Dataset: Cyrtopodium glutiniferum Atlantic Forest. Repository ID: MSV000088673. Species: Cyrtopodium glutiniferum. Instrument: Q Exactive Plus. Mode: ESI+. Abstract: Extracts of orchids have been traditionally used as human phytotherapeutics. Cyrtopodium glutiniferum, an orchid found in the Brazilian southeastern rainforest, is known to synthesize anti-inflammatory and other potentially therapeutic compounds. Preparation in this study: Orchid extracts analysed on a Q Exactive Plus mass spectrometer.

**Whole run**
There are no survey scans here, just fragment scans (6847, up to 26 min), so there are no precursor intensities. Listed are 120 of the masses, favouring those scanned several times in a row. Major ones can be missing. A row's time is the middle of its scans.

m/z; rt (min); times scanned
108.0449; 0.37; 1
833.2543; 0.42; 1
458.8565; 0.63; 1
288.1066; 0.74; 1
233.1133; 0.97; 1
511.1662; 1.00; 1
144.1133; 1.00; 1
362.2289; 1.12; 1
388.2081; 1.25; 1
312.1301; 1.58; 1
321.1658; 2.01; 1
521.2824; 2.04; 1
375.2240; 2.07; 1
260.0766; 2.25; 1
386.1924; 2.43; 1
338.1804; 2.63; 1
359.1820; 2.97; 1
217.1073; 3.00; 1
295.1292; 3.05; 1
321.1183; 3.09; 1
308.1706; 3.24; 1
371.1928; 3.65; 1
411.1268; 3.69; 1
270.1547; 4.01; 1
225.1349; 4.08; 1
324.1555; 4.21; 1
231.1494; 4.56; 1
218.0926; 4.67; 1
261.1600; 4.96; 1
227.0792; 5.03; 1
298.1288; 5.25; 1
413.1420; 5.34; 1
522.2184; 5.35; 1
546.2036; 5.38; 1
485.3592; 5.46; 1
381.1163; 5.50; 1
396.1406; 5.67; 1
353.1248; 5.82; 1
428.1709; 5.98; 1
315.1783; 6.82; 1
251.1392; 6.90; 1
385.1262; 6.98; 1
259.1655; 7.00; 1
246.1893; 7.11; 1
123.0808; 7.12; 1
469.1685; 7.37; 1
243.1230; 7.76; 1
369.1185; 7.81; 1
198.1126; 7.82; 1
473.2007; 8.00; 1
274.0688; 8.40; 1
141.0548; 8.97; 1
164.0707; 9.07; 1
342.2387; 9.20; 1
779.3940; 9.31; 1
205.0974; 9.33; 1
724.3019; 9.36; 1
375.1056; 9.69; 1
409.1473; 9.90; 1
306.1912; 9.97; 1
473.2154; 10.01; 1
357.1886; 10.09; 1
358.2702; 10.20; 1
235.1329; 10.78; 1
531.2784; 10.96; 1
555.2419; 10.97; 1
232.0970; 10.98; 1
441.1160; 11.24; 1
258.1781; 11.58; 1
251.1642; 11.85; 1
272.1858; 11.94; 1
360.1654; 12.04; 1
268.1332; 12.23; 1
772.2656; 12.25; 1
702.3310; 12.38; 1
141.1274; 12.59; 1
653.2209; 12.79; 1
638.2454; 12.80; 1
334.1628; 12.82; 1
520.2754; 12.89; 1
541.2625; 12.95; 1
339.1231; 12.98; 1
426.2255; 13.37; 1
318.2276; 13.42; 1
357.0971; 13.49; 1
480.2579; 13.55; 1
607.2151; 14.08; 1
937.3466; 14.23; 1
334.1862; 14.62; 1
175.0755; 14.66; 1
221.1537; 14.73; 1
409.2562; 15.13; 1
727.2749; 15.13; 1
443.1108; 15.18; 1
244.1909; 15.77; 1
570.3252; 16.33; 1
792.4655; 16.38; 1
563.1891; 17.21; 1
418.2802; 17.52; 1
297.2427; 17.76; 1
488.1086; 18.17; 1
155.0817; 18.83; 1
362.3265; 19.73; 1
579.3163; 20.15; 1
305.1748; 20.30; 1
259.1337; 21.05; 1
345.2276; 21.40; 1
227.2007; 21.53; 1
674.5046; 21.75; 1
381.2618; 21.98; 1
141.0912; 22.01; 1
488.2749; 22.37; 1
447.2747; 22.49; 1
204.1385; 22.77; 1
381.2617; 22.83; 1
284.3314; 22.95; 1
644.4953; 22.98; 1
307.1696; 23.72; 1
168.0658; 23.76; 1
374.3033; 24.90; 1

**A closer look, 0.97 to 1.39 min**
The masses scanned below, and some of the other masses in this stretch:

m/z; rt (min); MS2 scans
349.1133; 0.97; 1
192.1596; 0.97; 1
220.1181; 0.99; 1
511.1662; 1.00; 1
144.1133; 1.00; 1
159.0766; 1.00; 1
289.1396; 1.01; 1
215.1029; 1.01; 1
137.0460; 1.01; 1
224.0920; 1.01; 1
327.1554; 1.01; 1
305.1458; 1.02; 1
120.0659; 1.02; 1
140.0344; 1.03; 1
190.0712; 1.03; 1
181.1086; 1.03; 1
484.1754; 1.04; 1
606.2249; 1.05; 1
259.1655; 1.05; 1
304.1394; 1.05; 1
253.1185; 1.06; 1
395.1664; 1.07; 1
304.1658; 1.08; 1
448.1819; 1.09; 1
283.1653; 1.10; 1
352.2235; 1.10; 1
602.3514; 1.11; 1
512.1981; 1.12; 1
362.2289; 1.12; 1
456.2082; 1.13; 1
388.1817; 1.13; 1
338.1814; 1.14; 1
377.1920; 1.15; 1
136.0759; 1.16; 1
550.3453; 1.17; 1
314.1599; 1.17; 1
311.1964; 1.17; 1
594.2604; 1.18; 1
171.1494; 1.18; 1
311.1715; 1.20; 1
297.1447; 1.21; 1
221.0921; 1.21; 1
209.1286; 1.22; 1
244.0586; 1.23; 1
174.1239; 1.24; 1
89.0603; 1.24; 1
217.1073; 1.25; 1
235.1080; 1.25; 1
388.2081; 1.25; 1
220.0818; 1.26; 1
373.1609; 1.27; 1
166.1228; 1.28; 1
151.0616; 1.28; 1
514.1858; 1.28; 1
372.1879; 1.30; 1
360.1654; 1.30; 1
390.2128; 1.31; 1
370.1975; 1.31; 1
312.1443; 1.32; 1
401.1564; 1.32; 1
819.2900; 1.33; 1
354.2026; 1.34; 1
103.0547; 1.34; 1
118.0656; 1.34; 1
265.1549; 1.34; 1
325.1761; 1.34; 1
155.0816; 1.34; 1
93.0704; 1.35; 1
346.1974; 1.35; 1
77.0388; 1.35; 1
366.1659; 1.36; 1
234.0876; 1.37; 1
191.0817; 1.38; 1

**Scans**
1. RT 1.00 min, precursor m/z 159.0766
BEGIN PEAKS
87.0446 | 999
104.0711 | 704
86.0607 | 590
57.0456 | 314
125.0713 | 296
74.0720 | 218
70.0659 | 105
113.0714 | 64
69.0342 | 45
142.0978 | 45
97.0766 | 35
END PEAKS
Ion formula C6H11N2O3+; adduct and structure open. Confidence 0.98.
Assigned peaks: 57.0456 C2H5N2+ | 69.0342 C4H5O+ | 70.0659 C4H8N+ | 86.0607 C4H8NO+ | 87.0446 C4H7O2+ | 104.0711 C4H10NO2+ | 113.0714 C5H9N2O+

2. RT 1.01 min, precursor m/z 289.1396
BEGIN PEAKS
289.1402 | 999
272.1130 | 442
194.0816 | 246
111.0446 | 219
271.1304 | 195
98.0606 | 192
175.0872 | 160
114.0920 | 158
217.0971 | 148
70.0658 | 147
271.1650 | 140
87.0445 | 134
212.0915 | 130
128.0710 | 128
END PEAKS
Ion formula C12H21N2O6+; adduct and structure open. Confidence 0.98.
Assigned peaks: 70.0658 C4H8N+ | 87.0445 C4H7O2+ | 98.0606 C5H8NO+ | 111.0446 C6H7O2+ | 114.0920 C6H12NO+ | 128.0710 C6H10NO2+ | 175.0872 C10H11N2O+ | 194.0816 C10H12NO3+ | 217.0971 C12H13N2O2+ | 271.1304 C12H19N2O5+ | 272.1130 C12H18NO6+ | 289.1402 precursor

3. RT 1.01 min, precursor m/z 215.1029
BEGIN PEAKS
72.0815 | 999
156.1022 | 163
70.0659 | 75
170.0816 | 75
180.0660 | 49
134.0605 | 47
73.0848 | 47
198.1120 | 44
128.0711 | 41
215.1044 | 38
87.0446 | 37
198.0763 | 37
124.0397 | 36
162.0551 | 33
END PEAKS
Ion formula C9H15N2O4+; adduct and structure open. Confidence 0.99.
Assigned peaks: 70.0659 C4H8N+ | 72.0815 C4H10N+ | 128.0711 C6H10NO2+ | 134.0605 C8H8NO+ | 156.1022 C8H14NO2+ | 170.0816 C8H12NO3+ | 180.0660 C9H10NO3+ | 215.1044 precursor

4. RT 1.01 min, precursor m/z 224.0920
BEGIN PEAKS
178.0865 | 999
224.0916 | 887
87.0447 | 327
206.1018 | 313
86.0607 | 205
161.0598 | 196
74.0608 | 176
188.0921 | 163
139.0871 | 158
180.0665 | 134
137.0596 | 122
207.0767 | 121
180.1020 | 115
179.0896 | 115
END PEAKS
Ion formula C11H14NO4+; adduct and structure open. Confidence 0.98.
Structure candidates for C11H13NO4 [M+H]+, most likely first: CC1(C(=O)O)NCCc2cc(O)c(O)cc21: 0.14 | other: 0.86
Assigned peaks: 74.0608 C3H8NO+ | 86.0607 C4H8NO+ | 87.0447 C4H7O2+ | 137.0596 C8H9O2+ | 161.0598 C10H9O2+ | 178.0865 C10H12NO2+ | 180.0665 C9H10NO3+ | 180.1020 C10H14NO2+ | 224.0916 precursor

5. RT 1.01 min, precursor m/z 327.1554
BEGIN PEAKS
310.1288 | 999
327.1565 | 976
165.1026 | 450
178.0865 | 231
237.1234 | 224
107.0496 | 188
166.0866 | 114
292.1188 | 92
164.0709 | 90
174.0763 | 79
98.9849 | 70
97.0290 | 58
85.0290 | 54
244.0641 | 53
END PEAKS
Ion formula C15H23N2O6+; adduct and structure open. Confidence 0.96.
Assigned peaks: 85.0290 C4H5O2+ | 97.0290 C5H5O2+ | 107.0496 C7H7O+ | 164.0709 C9H10NO2+ | 165.1026 C9H13N2O+ | 166.0866 C9H12NO2+ | 174.0763 C7H12NO4+ | 178.0865 C10H12NO2+ | 292.1188 C15H18NO5+ | 310.1288 C15H20NO6+ | 327.1565 precursor

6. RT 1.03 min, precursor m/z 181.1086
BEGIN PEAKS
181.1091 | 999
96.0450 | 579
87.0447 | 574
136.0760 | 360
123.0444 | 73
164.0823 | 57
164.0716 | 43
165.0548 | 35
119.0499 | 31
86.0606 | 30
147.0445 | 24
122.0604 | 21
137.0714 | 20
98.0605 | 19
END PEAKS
Tentative composition C8H13N4O+.

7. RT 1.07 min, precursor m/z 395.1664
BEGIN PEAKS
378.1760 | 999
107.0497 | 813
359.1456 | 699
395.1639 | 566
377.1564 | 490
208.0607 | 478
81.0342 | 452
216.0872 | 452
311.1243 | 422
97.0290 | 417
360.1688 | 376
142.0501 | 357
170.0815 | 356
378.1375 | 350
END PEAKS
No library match. No formula scored well. Precursor loses H2O to 377.1564, 2 H2O to 359.1456. Low-mass fragments fit 170.0815 C8H12NO3+, 142.0501 C6H8NO3+, 107.0497 C7H7O+, 97.0290 C5H5O2+, 81.0342 C5H5O+.

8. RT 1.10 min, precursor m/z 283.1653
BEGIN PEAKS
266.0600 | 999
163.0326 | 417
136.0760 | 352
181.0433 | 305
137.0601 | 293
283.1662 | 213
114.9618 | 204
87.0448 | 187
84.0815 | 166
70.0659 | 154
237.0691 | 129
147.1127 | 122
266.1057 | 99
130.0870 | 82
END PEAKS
Tentative composition C14H23N2O4+. A better scan would help confirm this.

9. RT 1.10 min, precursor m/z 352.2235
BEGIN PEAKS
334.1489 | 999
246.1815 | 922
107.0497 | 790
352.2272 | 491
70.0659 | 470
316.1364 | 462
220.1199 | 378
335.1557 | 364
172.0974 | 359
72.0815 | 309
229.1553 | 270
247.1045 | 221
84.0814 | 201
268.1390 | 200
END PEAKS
Tentative composition C18H30N3O4+. The call may need more than this one scan. Confidence 0.52.
Structure candidates for C18H29N3O4 [M+H]+, most likely first: CC(=O)NCCCCNCCCNC(=O)CCc1ccc(O)c(O)c1 (in silico): 0.07 | CC(=O)NCCCNCCCCNC(=O)CCc1ccc(O)c(O)c1 (in silico): 0.03 | other: 0.90
Assigned peaks: 70.0659 C4H8N+ | 72.0815 C4H10N+ | 84.0814 C5H10N+ | 107.0497 C7H7O+ | 172.0974 C8H14NO3+ | 229.1553 C11H21N2O3+ | 246.1815 C11H24N3O3+ | 352.2272 precursor

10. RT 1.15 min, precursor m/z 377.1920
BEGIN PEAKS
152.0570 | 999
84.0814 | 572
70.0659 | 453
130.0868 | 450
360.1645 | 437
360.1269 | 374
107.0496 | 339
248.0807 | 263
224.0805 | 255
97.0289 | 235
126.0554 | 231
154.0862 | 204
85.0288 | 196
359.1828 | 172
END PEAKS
Tentative composition C16H29N2O8+. A better scan would help confirm this. Confidence 0.77.
Assigned peaks: 70.0659 C4H8N+ | 84.0814 C5H10N+ | 85.0288 C4H5O2+ | 97.0289 C5H5O2+ | 107.0496 C7H7O+ | 126.0554 C6H8NO2+ | 130.0868 C6H12NO2+ | 152.0570 C4H10NO5+ | 154.0862 C8H12NO2+ | 359.1828 C16H27N2O7+

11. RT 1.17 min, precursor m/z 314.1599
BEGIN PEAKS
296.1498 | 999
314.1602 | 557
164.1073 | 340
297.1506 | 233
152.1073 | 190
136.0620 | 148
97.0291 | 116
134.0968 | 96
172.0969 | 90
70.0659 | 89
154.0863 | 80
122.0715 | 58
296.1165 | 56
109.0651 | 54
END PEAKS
Ion C15H24NO6+, likely [M+H]+ of C15H23NO6; structure open. Confidence 0.85.
Assigned peaks: 70.0659 C4H8N+ | 97.0291 C5H5O2+ | 109.0651 C7H9O+ | 134.0968 C9H12N+ | 136.0620 C4H10NO4+ | 152.1073 C9H14NO+ | 154.0863 C8H12NO2+ | 164.1073 C10H14NO+ | 172.0969 C8H14NO3+ | 296.1498 C15H22NO5+ | 314.1602 precursor

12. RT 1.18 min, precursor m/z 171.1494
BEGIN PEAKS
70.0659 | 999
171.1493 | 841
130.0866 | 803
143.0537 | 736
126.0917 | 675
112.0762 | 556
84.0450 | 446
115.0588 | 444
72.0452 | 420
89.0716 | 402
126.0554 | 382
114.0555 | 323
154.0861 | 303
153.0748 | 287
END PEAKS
Tentative composition C9H19N2O+. Confidence 0.65.
Assigned peaks: 70.0659 C4H8N+ | 72.0452 C3H6NO+ | 84.0450 C4H6NO+ | 89.0716 C3H9N2O+ | 112.0762 C6H10NO+ | 126.0917 C7H12NO+ | 171.1493 precursor

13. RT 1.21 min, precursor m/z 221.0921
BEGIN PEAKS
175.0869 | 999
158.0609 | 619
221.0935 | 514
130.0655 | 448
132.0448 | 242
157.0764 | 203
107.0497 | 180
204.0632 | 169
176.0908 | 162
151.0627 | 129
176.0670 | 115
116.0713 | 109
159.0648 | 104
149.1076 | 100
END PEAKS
Ion C11H13N2O3+, likely [M+H]+ of C11H12N2O3; structure open. A better scan would help confirm this. Confidence 0.78.
Structure candidates for C11H12N2O3 [M+H]+, most likely first: Oxindolylalanine, NC(CC1C(=O)Nc2ccccc21)C(=O)O: 0.18 | 5-hydroxy-l-tryptophan, NC(Cc1c[nH]c2ccc(O)cc12)C(=O)O: 0.12 | 2-(cyanomethylamino)-3-(4-hydroxyphenyl)propanoic acid, N#CCNC(Cc1ccc(O)cc1)C(=O)O: 0.03 | other: 0.67
Assigned peaks: 107.0497 C7H7O+ | 116.0713 C5H10NO2+ | 130.0655 C9H8N+ | 132.0448 C8H6NO+ | 149.1076 C9H13N2+ | 151.0627 C8H9NO2+• | 157.0764 C10H9N2+ | 158.0609 C10H8NO+ | 175.0869 C10H11N2O+ | 221.0935 precursor

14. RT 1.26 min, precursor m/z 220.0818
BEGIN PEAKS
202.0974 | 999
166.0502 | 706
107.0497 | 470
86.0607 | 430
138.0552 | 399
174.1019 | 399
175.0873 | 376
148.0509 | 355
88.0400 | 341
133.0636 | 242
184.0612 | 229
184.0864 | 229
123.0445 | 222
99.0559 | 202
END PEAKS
Tentative composition C8H14NO6+.

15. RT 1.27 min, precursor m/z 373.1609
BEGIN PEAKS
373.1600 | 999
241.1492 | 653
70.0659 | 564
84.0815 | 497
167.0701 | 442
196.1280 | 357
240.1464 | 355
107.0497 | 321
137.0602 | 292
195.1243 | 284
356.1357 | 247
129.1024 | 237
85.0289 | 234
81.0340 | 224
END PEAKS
Tentative composition C16H25N2O8+. Another ion of the same compound would help confirm this. Confidence 0.53.
Assigned peaks: 70.0659 C4H8N+ | 81.0340 C5H5O+ | 84.0815 C5H10N+ | 85.0289 C4H5O2+ | 107.0497 C7H7O+ | 129.1024 C6H13N2O+ | 137.0602 C8H9O2+ | 167.0701 C9H11O3+ | 195.1243 C8H19O5+ | 356.1357 C16H22NO8+ | 373.1600 precursor

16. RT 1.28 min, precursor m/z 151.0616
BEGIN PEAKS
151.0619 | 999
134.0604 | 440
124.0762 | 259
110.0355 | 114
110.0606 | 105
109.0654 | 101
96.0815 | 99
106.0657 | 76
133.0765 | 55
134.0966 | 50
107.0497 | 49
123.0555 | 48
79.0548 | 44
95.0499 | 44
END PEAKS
Tentative composition C6H7N4O+.

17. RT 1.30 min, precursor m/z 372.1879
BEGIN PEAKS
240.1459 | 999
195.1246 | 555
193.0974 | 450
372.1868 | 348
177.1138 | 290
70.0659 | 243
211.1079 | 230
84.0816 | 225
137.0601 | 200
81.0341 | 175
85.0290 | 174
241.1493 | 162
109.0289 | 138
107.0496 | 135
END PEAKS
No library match. No formula scored well. Precursor loses C5H8O4 to 240.1459. Low-mass fragments fit 109.0289 C6H5O2+, 107.0496 C7H7O+, 85.0290 C4H5O2+, 84.0816 C5H10N+, 81.0341 C5H5O+. Often a marker: 84.0816 (lysine or pipecolate immonium); isomers are possible.

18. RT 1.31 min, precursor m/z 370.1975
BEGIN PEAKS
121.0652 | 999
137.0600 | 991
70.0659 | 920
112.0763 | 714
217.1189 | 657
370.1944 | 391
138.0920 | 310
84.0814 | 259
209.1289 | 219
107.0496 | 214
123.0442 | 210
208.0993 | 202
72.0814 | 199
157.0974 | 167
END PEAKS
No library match. No formula scored well. Low-mass fragments fit 157.0974 C7H13N2O2+, 138.0920 C8H12NO+, 123.0442 C7H7O2+, 121.0652 C8H9O+, 112.0763 C6H10NO+, 107.0496 C7H7O+, 84.0814 C5H10N+, 72.0814 C4H10N+. Often a marker: 84.0814 (lysine or pipecolate immonium); isomers are possible.

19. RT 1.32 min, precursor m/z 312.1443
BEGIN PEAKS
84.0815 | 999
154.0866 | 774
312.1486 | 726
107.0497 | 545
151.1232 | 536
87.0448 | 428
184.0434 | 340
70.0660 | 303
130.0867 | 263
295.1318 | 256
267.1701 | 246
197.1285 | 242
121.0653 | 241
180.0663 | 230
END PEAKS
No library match. Ranked ion formulas (unconfirmed): C15H22NO6+, score 0.61. Under C15H22NO6+: fragments: 180.0663 C9H10NO3+, 154.0866 C8H12NO2+, 130.0867 C6H12NO2+, 121.0653 C8H9O+, 107.0497 C7H7O+, 87.0448 C4H7O2+, 84.0815 C5H10N+, 70.0660 C4H8N+.

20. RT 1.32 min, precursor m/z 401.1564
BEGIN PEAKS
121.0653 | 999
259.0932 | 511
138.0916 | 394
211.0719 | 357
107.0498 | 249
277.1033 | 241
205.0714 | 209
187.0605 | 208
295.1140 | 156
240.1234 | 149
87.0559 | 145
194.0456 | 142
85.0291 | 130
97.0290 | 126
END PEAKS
Tentative composition C17H25N2O9+. Confidence 0.65.
Assigned peaks: 85.0291 C4H5O2+ | 87.0559 C3H7N2O+ | 97.0290 C5H5O2+ | 107.0498 C7H7O+ | 121.0653 C8H9O+ | 138.0916 C8H12NO+ | 187.0605 C8H11O5+ | 194.0456 C9H8NO4+ | 205.0714 C8H13O6+ | 211.0719 C9H11N2O4+ | 240.1234 C12H18NO4+ | 259.0932 C10H15N2O6+ | 277.1033 C10H17N2O7+ | 295.1140 C10H19N2O8+

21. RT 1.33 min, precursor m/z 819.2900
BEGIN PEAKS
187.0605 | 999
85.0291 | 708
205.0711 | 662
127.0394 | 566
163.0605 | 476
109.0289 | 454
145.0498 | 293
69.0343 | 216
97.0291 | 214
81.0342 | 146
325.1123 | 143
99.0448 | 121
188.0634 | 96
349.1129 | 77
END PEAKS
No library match. No formula scored well. Low-mass fragments fit 163.0605 C6H11O5+, 127.0394 C6H7O3+, 109.0289 C6H5O2+, 99.0448 C5H7O2+, 97.0291 C5H5O2+, 85.0291 C4H5O2+, 81.0342 C5H5O+. Often a marker: 163.0605 (hexose oxonium); isomers are possible.

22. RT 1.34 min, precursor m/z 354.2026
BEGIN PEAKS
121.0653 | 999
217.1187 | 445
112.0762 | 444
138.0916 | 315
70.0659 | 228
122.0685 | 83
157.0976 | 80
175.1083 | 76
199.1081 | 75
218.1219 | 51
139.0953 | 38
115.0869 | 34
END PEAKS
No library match. Ranked ion formulas (unconfirmed): C17H28N3O5+, score 0.84. The first would be C17H27N3O5 as [M+H]+. Under C17H28N3O5+: fragment formulas: 217.1187 C9H17N2O4+, 199.1081 C9H15N2O3+, 175.1083 C7H15N2O3+, 157.0976 C7H13N2O2+, 138.0916 C8H12NO+, 121.0653 C8H9O+, 112.0762 C6H10NO+, 70.0659 C4H8N+.

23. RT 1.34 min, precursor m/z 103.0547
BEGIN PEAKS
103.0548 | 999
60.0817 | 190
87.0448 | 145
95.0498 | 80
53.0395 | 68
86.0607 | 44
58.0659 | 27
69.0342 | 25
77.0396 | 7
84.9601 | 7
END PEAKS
Tentative composition C8H7+. Another ion of the same compound would help confirm this.

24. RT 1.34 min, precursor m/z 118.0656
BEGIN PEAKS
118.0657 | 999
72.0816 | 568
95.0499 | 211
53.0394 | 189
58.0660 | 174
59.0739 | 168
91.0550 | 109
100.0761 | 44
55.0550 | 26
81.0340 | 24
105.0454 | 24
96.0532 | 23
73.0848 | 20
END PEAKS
Tentative composition C8H8N+.

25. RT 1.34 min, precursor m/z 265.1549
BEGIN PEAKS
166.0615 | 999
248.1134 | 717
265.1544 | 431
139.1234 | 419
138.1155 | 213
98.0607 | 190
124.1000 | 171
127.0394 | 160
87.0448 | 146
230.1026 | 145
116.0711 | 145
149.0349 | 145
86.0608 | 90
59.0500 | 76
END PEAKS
Tentative composition C14H21N2O3+. Another ion of the same compound would help confirm this.

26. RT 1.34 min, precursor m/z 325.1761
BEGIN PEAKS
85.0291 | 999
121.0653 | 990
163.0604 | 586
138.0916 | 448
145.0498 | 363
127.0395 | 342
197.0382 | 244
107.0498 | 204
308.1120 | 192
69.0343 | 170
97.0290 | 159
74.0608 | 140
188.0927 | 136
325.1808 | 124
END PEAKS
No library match. Ranked ion formulas (unconfirmed): C16H25N2O5+, score 0.44. Low-mass fragments fit 138.0916 C8H12NO+, 127.0395 C6H7O3+, 121.0653 C8H9O+, 107.0498 C7H7O+, 97.0290 C5H5O2+, 85.0291 C4H5O2+, 74.0608 C3H8NO+.

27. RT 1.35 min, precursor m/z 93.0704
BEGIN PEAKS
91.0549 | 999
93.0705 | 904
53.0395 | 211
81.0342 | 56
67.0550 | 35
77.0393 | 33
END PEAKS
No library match. No formula scored well. Low-mass fragments fit 91.0549 C7H7+. Often a marker: 91.0549 (benzyl or tropylium); isomers are possible.

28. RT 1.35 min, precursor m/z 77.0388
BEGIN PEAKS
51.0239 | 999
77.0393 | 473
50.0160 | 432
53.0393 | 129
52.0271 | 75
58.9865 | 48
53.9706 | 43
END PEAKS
Tentatively Phenol, Oc1ccccc1 (C6H6O, [M+H-H2O]+). Confidence 0.60.
Structure candidates for C6H6O [M+H-H2O]+, most likely first: Phenol, Oc1ccccc1: 0.60 | other: 0.40
Assigned peaks: 50.0160 C4H2+• | 51.0239 C4H3+ | 77.0393 precursor

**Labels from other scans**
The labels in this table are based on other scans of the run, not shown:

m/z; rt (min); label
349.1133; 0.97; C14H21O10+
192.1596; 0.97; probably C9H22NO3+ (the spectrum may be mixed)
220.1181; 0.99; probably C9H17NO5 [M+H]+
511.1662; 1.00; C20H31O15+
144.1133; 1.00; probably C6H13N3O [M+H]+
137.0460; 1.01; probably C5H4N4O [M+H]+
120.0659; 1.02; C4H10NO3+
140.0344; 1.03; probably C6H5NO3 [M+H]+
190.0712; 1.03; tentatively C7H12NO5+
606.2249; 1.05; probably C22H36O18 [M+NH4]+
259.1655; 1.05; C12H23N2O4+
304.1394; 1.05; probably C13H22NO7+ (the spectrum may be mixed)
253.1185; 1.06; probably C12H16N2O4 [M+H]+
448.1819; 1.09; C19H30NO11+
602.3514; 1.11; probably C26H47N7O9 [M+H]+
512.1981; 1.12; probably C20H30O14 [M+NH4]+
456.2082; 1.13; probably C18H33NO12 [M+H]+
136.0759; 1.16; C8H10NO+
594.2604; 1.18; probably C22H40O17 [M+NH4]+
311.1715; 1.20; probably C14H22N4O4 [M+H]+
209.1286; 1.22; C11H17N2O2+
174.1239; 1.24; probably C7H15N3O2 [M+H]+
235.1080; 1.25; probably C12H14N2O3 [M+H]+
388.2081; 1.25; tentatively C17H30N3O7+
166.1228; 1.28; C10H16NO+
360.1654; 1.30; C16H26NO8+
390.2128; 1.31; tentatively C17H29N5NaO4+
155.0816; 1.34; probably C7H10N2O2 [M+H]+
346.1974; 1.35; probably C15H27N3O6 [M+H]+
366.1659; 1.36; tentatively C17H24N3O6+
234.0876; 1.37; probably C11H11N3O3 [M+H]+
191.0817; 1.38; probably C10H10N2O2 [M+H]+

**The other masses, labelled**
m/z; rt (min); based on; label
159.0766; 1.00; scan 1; C6H11N2O3+
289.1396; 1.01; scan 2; C12H21N2O6+
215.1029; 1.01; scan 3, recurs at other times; C9H15N2O4+ (perhaps background, or a peak's tail)
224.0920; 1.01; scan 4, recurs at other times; C11H14NO4+ (perhaps background, or a peak's tail)
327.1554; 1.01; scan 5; C15H23N2O6+
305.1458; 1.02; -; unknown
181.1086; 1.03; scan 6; tentatively C8H13N4O+
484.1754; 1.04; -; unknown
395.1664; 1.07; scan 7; unknown
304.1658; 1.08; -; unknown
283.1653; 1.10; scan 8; tentatively C14H23N2O4+
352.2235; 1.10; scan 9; tentatively C18H30N3O4+
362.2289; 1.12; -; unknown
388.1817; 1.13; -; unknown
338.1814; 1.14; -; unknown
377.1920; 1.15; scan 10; tentatively C16H29N2O8+
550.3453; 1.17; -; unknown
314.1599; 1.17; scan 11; probably C15H23NO6 [M+H]+
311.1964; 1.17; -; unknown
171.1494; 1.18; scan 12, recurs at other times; tentatively C9H19N2O+ (perhaps background, or a peak's tail)
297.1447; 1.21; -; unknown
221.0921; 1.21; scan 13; probably C11H12N2O3 [M+H]+
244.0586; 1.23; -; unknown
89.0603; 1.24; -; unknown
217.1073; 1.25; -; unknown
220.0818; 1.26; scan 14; tentatively C8H14NO6+
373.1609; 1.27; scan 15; tentatively C16H25N2O8+
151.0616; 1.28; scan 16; tentatively C6H7N4O+
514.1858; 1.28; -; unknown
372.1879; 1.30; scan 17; unknown
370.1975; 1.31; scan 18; unknown
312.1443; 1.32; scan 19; unknown
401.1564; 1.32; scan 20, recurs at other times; tentatively C17H25N2O9+ (perhaps background, or a peak's tail)
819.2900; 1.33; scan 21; unknown
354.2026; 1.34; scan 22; unknown
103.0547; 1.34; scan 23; tentatively C8H7+
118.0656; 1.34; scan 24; tentatively C8H8N+
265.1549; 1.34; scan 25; tentatively C14H21N2O3+
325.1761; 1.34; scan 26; unknown
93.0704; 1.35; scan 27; unknown
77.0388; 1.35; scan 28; tentatively Phenol, C6H6O [M+H-H2O]+